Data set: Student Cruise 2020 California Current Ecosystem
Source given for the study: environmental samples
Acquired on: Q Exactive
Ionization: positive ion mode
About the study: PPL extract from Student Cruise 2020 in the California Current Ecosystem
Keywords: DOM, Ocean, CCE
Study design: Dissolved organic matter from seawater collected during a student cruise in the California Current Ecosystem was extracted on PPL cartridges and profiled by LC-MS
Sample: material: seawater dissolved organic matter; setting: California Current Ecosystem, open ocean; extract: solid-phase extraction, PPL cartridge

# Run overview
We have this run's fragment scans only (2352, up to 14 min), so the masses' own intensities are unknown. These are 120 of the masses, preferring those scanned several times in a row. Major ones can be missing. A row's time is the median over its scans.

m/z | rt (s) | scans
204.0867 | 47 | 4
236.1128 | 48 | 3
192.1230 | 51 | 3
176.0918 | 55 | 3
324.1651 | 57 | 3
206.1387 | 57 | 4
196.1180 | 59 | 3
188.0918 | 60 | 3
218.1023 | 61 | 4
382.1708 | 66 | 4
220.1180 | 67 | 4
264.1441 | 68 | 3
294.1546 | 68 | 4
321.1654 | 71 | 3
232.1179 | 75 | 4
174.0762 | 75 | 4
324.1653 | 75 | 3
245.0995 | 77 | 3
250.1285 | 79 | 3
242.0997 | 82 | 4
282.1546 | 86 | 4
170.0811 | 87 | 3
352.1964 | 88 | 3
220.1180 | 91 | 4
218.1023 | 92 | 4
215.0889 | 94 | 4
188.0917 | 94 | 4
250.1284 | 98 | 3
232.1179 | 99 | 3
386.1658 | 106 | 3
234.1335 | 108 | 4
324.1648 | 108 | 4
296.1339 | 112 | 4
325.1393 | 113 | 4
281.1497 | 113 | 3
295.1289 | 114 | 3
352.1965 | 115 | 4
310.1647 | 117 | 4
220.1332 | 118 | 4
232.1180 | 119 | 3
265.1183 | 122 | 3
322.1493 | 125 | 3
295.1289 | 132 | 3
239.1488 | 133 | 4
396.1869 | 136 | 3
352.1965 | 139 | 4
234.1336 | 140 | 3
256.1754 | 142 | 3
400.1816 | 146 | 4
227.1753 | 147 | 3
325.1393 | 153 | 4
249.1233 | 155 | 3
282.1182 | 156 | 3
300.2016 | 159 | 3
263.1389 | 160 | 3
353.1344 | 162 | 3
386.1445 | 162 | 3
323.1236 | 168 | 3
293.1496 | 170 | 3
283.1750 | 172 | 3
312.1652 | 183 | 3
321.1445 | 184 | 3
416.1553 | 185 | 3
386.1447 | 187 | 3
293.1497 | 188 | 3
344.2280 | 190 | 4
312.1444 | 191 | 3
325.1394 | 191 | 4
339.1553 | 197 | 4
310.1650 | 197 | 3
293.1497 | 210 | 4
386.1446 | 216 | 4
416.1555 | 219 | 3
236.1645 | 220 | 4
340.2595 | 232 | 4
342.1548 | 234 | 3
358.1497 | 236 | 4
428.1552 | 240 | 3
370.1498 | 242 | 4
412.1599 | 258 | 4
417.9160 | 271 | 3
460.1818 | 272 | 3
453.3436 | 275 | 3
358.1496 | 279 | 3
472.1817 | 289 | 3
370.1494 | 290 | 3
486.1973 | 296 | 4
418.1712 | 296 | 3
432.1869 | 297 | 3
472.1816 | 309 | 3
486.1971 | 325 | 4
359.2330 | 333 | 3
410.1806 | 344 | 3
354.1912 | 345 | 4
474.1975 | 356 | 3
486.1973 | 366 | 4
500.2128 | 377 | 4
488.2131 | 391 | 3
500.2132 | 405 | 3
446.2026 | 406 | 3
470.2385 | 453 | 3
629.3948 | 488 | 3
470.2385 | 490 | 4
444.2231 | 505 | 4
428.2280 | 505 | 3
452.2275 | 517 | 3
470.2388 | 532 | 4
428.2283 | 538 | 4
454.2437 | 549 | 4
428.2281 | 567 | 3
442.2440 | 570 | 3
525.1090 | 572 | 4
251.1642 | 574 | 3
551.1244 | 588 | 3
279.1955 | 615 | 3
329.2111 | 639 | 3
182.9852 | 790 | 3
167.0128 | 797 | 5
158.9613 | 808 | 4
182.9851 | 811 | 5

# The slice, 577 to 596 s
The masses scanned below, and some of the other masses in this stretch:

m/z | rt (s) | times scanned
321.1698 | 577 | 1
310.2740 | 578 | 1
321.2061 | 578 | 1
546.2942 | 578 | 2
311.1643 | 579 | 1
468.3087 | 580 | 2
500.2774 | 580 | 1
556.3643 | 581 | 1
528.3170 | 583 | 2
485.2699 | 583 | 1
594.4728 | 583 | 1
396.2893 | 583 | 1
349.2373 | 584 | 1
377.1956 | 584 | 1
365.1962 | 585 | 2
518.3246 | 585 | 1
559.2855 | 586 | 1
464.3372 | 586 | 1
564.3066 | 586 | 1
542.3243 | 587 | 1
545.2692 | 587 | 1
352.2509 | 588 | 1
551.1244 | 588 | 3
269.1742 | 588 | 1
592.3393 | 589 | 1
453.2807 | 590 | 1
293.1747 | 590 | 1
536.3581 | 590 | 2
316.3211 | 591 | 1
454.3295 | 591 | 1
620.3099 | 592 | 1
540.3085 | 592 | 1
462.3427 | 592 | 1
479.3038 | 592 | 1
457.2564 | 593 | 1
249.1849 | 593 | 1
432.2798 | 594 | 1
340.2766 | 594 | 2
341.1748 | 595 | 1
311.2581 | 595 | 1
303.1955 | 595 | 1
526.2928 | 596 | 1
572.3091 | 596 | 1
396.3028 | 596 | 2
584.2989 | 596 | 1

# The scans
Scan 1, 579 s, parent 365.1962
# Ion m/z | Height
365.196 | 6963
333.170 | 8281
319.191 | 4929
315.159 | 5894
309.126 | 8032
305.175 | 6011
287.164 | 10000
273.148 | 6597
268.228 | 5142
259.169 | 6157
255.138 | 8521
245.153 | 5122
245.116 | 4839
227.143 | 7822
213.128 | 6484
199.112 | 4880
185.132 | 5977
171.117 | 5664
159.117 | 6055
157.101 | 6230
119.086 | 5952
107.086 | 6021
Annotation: C20H29O6+; most likely C20H28O6 as [M+H]+. No structure assigned. Estimated probability 0.84.
Assigned peaks: 365.196 C20H29O6+ precursor | 333.170 C19H25O5+ (loss of CH4O) | 319.191 C19H27O4+ (loss of CH2O2) | 315.159 C19H23O4+ | 305.175 C18H25O4+ (loss of C2H4O2) | 287.164 C18H23O3+ (loss of C2H6O3) | 273.148 C17H21O3+ (loss of C3H8O3) | 255.138 C17H19O2+ | 227.143 C16H19O+ (loss of C4H10O5) | 213.128 C15H17O+ (loss of C5H12O5) | 199.112 C14H15O+ (loss of C6H14O5) | 185.132 C14H17+ (loss of C6H12O6) | 171.117 C13H15+ (loss of C7H14O6) | 159.117 C12H15+ | 157.101 C12H13+ | 119.086 C9H11+ | 107.086 C8H11+

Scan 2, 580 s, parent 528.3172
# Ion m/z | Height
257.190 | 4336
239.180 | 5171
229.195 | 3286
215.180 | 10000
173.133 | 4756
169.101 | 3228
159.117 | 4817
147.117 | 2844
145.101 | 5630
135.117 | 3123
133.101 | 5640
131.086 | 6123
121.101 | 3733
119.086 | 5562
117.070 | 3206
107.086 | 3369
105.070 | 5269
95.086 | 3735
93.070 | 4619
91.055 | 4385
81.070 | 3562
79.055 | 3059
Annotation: Best ion formula, uncertain: C27H46NO9+. Estimated probability 0.60.
Assigned peaks: 257.190 C18H25O+ | 239.180 C18H23+ | 229.195 C17H25+ | 215.180 C16H23+ | 173.133 C13H17+ | 169.101 C13H13+ | 159.117 C12H15+ | 147.117 C11H15+ | 145.101 C11H13+ | 135.117 C10H15+ | 133.101 C10H13+ | 131.086 C10H11+ | 121.101 C9H13+ | 119.086 C9H11+ | 117.070 C9H9+ | 107.086 C8H11+ | 105.070 C8H9+ | 95.086 C7H11+ | 93.070 C7H9+ | 91.055 C7H7+ | 81.070 C6H9+ | 79.055 C6H7+

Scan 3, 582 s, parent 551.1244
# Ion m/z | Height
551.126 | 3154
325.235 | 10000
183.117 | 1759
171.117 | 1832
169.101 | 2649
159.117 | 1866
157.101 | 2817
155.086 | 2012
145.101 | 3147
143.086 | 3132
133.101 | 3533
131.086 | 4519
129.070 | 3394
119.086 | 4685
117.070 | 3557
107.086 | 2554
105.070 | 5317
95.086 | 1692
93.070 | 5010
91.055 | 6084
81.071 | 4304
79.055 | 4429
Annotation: Fragments with one fitting formula: 169.101 C13H13+, 159.117 C12H15+, 157.101 C12H13+, 155.086 C12H11+, 145.101 C11H13+, 143.086 C11H11+, 133.101 C10H13+, 131.086 C10H11+, 129.070 C10H9+, 119.086 C9H11+, 117.070 C9H9+, 107.086 C8H11+, 105.070 C8H9+, 95.086 C7H11+, 93.070 C7H9+, 91.055 C7H7+, 81.071 C6H9+, 79.055 C6H7+.

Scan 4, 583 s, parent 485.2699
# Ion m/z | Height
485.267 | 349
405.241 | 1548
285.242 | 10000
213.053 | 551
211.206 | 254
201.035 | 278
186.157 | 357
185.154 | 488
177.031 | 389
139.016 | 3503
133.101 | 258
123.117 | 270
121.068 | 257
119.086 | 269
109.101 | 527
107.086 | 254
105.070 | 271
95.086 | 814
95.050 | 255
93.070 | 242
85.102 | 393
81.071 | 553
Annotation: Fragments with one fitting formula: 109.101 C8H13+, 95.086 C7H11+, 81.071 C6H9+.

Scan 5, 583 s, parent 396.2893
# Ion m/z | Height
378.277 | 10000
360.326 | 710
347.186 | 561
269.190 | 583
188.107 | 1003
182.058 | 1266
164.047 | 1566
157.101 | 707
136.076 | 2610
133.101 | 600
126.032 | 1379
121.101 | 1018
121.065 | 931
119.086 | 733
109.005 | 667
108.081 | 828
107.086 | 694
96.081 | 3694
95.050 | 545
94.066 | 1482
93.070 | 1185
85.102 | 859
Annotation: The ion is C26H38NO2+.

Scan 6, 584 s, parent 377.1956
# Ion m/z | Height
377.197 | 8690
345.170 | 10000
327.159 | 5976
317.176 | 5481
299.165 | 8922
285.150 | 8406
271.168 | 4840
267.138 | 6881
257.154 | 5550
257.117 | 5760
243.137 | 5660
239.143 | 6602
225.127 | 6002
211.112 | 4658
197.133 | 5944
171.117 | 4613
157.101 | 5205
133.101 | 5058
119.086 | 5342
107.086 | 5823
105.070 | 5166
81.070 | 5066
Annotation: C21H29O6+; most likely C21H28O6 as [M+H]+. No structure assigned. Estimated probability 0.86. Likely class: Prenol lipids.
Assigned peaks: 377.197 C21H29O6+ precursor | 345.170 C20H25O5+ (loss of CH4O) | 327.159 C20H23O4+ | 317.176 C19H25O4+ (loss of C2H4O2) | 299.165 C19H23O3+ (loss of C2H6O3) | 285.150 C18H21O3+ (loss of C3H8O3) | 267.138 C18H19O2+ | 257.154 C17H21O2+ (loss of C4H8O4) | 239.143 C17H19O+ (loss of C4H10O5) | 225.127 C16H17O+ (loss of C5H12O5) | 211.112 C15H15O+ (loss of C6H14O5) | 197.133 C15H17+ (loss of C6H12O6) | 171.117 C13H15+ | 157.101 C12H13+ | 133.101 C10H13+ | 119.086 C9H11+ | 107.086 C8H11+ | 105.070 C8H9+ | 81.070 C6H9+

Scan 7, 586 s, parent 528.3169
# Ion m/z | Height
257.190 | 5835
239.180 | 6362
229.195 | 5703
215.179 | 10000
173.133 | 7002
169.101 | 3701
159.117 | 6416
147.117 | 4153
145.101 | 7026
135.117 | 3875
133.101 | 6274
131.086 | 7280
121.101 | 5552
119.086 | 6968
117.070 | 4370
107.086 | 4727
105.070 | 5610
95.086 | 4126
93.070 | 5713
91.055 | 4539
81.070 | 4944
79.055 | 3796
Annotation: Best ion formula, uncertain: C27H46NO9+. Estimated probability 0.60.
Assigned peaks: 257.190 C18H25O+ | 239.180 C18H23+ | 229.195 C17H25+ | 215.179 C16H23+ | 173.133 C13H17+ | 169.101 C13H13+ | 159.117 C12H15+ | 147.117 C11H15+ | 145.101 C11H13+ | 135.117 C10H15+ | 133.101 C10H13+ | 131.086 C10H11+ | 121.101 C9H13+ | 119.086 C9H11+ | 117.070 C9H9+ | 107.086 C8H11+ | 105.070 C8H9+ | 95.086 C7H11+ | 93.070 C7H9+ | 91.055 C7H7+ | 81.070 C6H9+ | 79.055 C6H7+

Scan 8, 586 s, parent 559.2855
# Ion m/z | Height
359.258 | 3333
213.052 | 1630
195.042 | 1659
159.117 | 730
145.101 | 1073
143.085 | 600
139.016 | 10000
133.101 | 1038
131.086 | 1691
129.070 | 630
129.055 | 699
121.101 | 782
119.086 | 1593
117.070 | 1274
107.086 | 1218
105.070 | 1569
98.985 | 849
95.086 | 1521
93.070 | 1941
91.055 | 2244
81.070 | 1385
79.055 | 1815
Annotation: Best ion formula, uncertain: C28H48O7PS+. Estimated probability 0.85.
Assigned peaks: 213.052 C6H14O6P+ | 195.042 C6H12O5P+ | 159.117 C12H15+ | 145.101 C11H13+ | 143.085 C11H11+ | 139.016 C3H8O4P+ | 133.101 C10H13+ | 131.086 C10H11+ | 129.070 C10H9+ | 129.055 C6H9O3+ | 121.101 C9H13+ | 119.086 C9H11+ | 117.070 C9H9+ | 107.086 C8H11+ | 105.070 C8H9+ | 98.985 H4O4P+ | 95.086 C7H11+ | 93.070 C7H9+ | 91.055 C7H7+ | 81.070 C6H9+ | 79.055 C6H7+

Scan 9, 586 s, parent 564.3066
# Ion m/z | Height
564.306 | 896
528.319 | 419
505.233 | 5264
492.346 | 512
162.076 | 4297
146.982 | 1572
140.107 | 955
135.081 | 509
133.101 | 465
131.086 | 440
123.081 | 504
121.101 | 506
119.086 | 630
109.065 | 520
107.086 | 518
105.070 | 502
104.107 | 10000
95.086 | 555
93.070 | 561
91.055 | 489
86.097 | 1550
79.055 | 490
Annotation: Likely the lipid LPC 20:5 (C28H48NO7P, [M+Na]+). Estimated probability 0.70.
Assigned peaks: 564.306 C28H48NNaO7P+ precursor | 505.233 C25H39NaO7P+ (loss of C3H9N) | 162.076 C6H12NO4+ | 146.982 C2H5NaO4P+ | 140.107 C8H14NO+ | 135.081 C9H11O+ | 133.101 C10H13+ | 131.086 C10H11+ | 123.081 C8H11O+ | 121.101 C9H13+ | 119.086 C9H11+ | 109.065 C7H9O+ | 107.086 C8H11+ | 105.070 C8H9+ | 104.107 C5H14NO+ | 95.086 C7H11+ | 93.070 C7H9+ | 91.055 C7H7+ | 86.097 C5H12N+ | 79.055 C6H7+

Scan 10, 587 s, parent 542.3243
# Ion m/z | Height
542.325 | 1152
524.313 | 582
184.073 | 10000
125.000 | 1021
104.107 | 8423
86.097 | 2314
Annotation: Elutes with scan 9, and the two masses fit one molecule, C28H48NO7P, as [M+Na]+ there and [M+H]+ here. Fragments are those of a lysophosphatidylcholine. Mass fits LPC 20:5, C28H48NO7P, as [M+H]+.
Assigned peaks: 542.325 C28H49NO7P+ precursor | 184.073 C5H15NO4P+ | 125.000 C2H6O4P+ | 104.107 C5H14NO+ | 86.097 C5H12N+

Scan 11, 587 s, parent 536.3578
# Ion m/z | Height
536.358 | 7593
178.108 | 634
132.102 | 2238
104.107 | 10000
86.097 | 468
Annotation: Best ion formula, uncertain: C30H50NO7+. This scan alone may not settle the call. Estimated probability 0.85.
Assigned peaks: 536.358 C30H50NO7+ precursor | 178.108 C7H16NO4+ | 132.102 C6H14NO2+ | 104.107 C5H14NO+ | 86.097 C5H12N+

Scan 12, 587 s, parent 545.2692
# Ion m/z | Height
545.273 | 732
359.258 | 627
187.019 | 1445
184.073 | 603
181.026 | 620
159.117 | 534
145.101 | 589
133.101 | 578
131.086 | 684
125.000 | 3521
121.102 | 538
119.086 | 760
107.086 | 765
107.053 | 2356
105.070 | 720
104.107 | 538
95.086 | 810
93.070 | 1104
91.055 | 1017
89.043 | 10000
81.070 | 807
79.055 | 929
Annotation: Fragments with one fitting formula: 159.117 C12H15+, 145.101 C11H13+, 133.101 C10H13+, 131.086 C10H11+, 121.102 C9H13+, 119.086 C9H11+, 107.086 C8H11+, 105.070 C8H9+, 104.107 C5H14NO+, 95.086 C7H11+, 93.070 C7H9+, 91.055 C7H7+, 81.070 C6H9+, 79.055 C6H7+. Formula candidates: C27H46O7PS+ 0.09.

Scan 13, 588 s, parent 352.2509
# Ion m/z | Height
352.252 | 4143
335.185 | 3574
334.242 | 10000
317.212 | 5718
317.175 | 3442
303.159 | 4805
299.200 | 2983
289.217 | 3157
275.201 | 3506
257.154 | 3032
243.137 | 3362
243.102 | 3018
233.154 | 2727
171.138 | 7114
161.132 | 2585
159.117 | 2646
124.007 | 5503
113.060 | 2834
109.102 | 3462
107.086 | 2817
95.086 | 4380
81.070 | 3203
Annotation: Best ion formula, uncertain: C17H38NO4S+. This spectrum alone may not be enough to confirm it. Estimated probability 0.52.
Assigned peaks: 352.252 C17H38NO4S+ precursor | 334.242 C17H36NO3S+ (loss of H2O) | 171.138 C10H19O2+ | 161.132 C12H17+ | 159.117 C12H15+ | 124.007 C2H6NO3S+ | 113.060 C6H9O2+ | 109.102 C8H13+ | 107.086 C8H11+ | 95.086 C7H11+ | 81.070 C6H9+

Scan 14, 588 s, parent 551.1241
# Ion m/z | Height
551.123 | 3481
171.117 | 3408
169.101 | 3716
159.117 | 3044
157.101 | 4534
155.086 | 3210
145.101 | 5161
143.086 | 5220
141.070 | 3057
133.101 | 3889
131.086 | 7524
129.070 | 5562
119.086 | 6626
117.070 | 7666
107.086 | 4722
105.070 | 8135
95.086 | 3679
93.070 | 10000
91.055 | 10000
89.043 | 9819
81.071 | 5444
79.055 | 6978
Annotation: Fragments with one fitting formula: 171.117 C13H15+, 169.101 C13H13+, 159.117 C12H15+, 157.101 C12H13+, 155.086 C12H11+, 145.101 C11H13+, 143.086 C11H11+, 141.070 C11H9+, 133.101 C10H13+, 131.086 C10H11+, 129.070 C10H9+, 119.086 C9H11+, 117.070 C9H9+, 107.086 C8H11+, 105.070 C8H9+, 95.086 C7H11+, 93.070 C7H9+, 91.055 C7H7+, 81.071 C6H9+, 79.055 C6H7+.

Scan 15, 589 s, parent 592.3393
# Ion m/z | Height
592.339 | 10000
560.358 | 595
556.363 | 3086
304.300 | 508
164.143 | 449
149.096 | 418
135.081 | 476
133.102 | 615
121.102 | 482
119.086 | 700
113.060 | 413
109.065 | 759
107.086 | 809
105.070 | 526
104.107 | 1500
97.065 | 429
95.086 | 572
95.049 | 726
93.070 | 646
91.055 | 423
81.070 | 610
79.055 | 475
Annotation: Precursor loses HCl to 556.363. Fragments with one fitting formula: 149.096 C10H13O+, 135.081 C9H11O+, 133.102 C10H13+, 121.102 C9H13+, 119.086 C9H11+, 113.060 C6H9O2+, 109.065 C7H9O+, 107.086 C8H11+, 105.070 C8H9+, 104.107 C5H14NO+, 97.065 C6H9O+, 95.086 C7H11+, 95.049 C6H7O+, 93.070 C7H9+, 91.055 C7H7+, 81.070 C6H9+, 79.055 C6H7+.

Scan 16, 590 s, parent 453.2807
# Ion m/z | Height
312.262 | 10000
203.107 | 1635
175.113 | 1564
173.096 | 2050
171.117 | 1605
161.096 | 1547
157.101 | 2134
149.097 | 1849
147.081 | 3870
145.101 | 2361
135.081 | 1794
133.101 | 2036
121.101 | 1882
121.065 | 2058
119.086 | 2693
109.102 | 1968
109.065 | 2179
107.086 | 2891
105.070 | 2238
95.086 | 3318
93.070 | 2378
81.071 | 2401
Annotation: Best ion formula, uncertain: C21H43NO7P+. What was isolated is the M+1 isotope of that ion. Estimated probability 0.58.

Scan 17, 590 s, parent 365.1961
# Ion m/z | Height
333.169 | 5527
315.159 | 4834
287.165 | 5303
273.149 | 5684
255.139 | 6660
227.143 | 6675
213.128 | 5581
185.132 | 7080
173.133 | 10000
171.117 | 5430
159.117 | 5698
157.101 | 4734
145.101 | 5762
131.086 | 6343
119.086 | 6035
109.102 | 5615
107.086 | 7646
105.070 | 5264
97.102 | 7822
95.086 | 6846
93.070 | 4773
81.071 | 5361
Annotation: C20H29O6+; most likely C20H28O6 as [M+H]+. No structure assigned. Estimated probability 0.83.
Assigned peaks: 287.165 C18H23O3+ (loss of C2H6O3) | 273.149 C17H21O3+ (loss of C3H8O3) | 255.139 C17H19O2+ | 227.143 C16H19O+ (loss of C4H10O5) | 213.128 C15H17O+ (loss of C5H12O5) | 185.132 C14H17+ (loss of C6H12O6) | 173.133 C13H17+ (loss of C7H12O6) | 171.117 C13H15+ (loss of C7H14O6) | 159.117 C12H15+ | 157.101 C12H13+ | 145.101 C11H13+ | 131.086 C10H11+ | 119.086 C9H11+ | 109.102 C8H13+ | 107.086 C8H11+ | 105.070 C8H9+ | 97.102 C7H13+ | 95.086 C7H11+ | 93.070 C7H9+ | 81.071 C6H9+
Ranked candidates for C20H28O6 [M+H]+: COC(=O)C1(C)CCCC2(C)C(CCC3=CC(=O)OC3)OC(=O)CCC12, p=0.08 | COC(=O)C(C)=CC12CC3(C)CC(C(=O)OC)(C1)CC(C(=O)OC)(C3)C2, p=0.04 | something else, p=0.88

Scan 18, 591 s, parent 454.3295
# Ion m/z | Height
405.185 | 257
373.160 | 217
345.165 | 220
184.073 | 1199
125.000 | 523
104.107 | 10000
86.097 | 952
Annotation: Likely the lipid LPC O-14:0 (C22H48NO6P, [M+H]+). Estimated probability 0.73.
Assigned peaks: 184.073 C5H15NO4P+ | 125.000 C2H6O4P+ | 104.107 C5H14NO+ | 86.097 C5H12N+

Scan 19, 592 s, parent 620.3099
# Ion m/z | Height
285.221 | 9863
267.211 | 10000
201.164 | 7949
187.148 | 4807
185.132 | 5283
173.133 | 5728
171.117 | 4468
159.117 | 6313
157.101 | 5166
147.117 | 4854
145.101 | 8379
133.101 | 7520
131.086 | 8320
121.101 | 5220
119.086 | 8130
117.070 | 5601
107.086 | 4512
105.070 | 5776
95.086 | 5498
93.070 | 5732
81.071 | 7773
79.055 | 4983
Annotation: Fragments with one fitting formula: 173.133 C13H17+, 159.117 C12H15+, 157.101 C12H13+, 147.117 C11H15+, 145.101 C11H13+, 133.101 C10H13+, 131.086 C10H11+, 121.101 C9H13+, 119.086 C9H11+, 117.070 C9H9+, 107.086 C8H11+, 105.070 C8H9+, 95.086 C7H11+, 93.070 C7H9+, 81.071 C6H9+, 79.055 C6H7+.

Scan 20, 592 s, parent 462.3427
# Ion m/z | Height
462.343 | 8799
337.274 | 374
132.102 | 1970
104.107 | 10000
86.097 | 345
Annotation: Tentatively LDGCC 14:0, CCCCCCCCCCCCCC(=O)OCC(O)COC(OCC[N+](C)(C)C)C(=O)[O-] or a related isomer (C24H47NO7, [M+H]+). Estimated probability 0.63.
Assigned peaks: 462.343 C24H48NO7+ precursor | 132.102 C6H14NO2+ | 104.107 C5H14NO+

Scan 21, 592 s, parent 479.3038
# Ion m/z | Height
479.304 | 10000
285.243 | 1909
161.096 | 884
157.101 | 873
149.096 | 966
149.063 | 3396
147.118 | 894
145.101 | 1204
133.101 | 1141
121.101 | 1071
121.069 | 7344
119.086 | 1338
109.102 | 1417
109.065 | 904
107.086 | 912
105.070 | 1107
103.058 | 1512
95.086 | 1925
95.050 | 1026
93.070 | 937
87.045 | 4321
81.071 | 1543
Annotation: Best ion formula, uncertain: C23H44NO9+. What was isolated is the M+1 isotope of that ion. Estimated probability 0.51.

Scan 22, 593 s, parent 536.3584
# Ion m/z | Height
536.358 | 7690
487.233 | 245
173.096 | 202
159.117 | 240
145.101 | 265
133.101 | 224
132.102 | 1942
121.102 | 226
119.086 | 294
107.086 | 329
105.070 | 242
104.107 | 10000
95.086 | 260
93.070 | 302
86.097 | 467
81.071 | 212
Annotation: Likely LDGCC 20:5, CCC=CCC=CCC=CCC=CCC=CCCCC(=O)OCC(O)COC(OCC[N+](C)(C)C)C(=O)[O-] or a close isomer (C30H49NO7, [M+H]+). Estimated probability 0.77.
Assigned peaks: 536.358 C30H50NO7+ precursor | 132.102 C6H14NO2+ | 104.107 C5H14NO+ | 86.097 C5H12N+
Ranked candidates for C30H49NO7 [M+H]+: LDGCC 20:5, CCC=CCC=CCC=CCC=CCC=CCCCC(=O)OCC(O)COC(OCC[N+](C)(C)C)C(=O)[O-], p=0.24 | something else, p=0.76

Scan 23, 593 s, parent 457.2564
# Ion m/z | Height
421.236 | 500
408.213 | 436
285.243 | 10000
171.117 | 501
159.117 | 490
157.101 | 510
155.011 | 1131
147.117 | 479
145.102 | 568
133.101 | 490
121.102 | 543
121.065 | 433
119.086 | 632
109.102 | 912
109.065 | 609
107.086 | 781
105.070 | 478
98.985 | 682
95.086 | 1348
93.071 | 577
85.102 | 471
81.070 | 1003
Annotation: Likely the lipid LPG 14:0 (C20H41O9P, [M+H]+). Estimated probability 0.84.
Assigned peaks: 421.236 C20H38O7P+ (loss of 2 H2O) | 285.243 C17H33O3+ (loss of C3H9O6P) | 171.117 C13H15+ | 159.117 C12H15+ | 157.101 C12H13+ | 155.011 C3H8O5P+ | 147.117 C11H15+ | 145.102 C11H13+ | 133.101 C10H13+ | 121.102 C9H13+ | 121.065 C8H9O+ | 119.086 C9H11+ | 109.102 C8H13+ | 109.065 C7H9O+ | 107.086 C8H11+ | 105.070 C8H9+ | 98.985 H4O4P+ | 95.086 C7H11+ | 93.071 C7H9+ | 85.102 C6H13+ | 81.070 C6H9+

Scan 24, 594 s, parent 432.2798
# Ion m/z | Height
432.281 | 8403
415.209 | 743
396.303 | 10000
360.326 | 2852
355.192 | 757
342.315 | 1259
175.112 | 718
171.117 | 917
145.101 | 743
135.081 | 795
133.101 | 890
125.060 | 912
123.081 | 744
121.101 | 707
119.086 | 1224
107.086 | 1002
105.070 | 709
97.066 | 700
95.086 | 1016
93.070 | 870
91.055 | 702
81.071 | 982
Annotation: Fragments with one fitting formula: 145.101 C11H13+, 135.081 C9H11O+, 133.101 C10H13+, 125.060 C7H9O2+, 123.081 C8H11O+, 121.101 C9H13+, 119.086 C9H11+, 107.086 C8H11+, 105.070 C8H9+, 97.066 C6H9O+, 95.086 C7H11+, 93.070 C7H9+, 91.055 C7H7+, 81.071 C6H9+.

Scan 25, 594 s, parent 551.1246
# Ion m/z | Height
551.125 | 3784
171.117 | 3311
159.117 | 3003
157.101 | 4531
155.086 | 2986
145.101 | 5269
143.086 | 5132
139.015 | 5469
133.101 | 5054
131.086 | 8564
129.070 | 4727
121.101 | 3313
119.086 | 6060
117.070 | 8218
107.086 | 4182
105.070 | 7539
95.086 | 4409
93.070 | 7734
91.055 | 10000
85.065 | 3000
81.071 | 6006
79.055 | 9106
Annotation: Fragments with one fitting formula: 159.117 C12H15+, 157.101 C12H13+, 155.086 C12H11+, 145.101 C11H13+, 143.086 C11H11+, 133.101 C10H13+, 131.086 C10H11+, 129.070 C10H9+, 121.101 C9H13+, 119.086 C9H11+, 117.070 C9H9+, 107.086 C8H11+, 105.070 C8H9+, 95.086 C7H11+, 93.070 C7H9+, 91.055 C7H7+, 85.065 C5H9O+, 81.071 C6H9+, 79.055 C6H7+.

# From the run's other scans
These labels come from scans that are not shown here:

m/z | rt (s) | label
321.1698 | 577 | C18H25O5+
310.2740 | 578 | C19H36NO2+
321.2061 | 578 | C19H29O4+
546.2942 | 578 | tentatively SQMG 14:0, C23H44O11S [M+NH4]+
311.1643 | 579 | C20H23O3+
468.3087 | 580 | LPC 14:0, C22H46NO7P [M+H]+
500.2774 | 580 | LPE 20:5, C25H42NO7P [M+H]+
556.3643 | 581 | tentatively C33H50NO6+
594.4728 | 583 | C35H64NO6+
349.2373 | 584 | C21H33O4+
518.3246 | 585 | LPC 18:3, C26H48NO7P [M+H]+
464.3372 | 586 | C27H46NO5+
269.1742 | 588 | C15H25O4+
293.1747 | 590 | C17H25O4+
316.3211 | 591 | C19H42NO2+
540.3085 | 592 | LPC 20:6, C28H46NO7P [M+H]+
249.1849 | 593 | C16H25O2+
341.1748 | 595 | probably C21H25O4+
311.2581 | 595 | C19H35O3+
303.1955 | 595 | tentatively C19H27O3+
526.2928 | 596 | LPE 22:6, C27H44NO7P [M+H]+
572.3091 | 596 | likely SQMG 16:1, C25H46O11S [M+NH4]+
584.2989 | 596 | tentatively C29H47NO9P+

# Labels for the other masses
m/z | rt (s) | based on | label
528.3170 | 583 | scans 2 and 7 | tentatively C27H46NO9+
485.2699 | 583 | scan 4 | unknown
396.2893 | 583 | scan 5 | probably C26H38NO2+
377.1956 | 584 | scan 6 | probably C21H28O6 [M+H]+
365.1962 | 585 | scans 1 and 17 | probably C20H28O6 [M+H]+
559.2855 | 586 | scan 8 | tentatively C28H48O7PS+
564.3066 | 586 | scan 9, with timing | probably [M+Na]+ of the molecule that gives 542.3243 (LPC 20:5)
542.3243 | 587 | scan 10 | LPC 20:5, C28H48NO7P [M+H]+
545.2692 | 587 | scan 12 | unknown
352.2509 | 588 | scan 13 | tentatively C17H38NO4S+
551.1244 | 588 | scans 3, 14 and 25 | unknown
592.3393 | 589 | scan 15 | unknown
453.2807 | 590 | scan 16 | perhaps an isotope peak of C21H43NO7P+
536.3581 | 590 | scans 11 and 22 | likely LDGCC 20:5 or an isomer, C30H49NO7 [M+H]+
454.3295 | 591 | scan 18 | likely LPC O-14:0, C22H48NO6P [M+H]+
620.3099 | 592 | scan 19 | unknown
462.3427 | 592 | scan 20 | tentatively LDGCC 14:0 or an isomer, C24H47NO7 [M+H]+
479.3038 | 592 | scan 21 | perhaps an isotope peak of C23H44NO9+
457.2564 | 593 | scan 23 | likely LPG 14:0, C20H41O9P [M+H]+
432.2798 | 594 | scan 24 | unknown
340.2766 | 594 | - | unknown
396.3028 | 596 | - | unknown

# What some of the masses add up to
- At 587 s, 2 masses probably come from one molecule, LPC 20:5 (C28H48NO7P): 542.3243 [M+H]+ and 564.3066 [M+Na]+.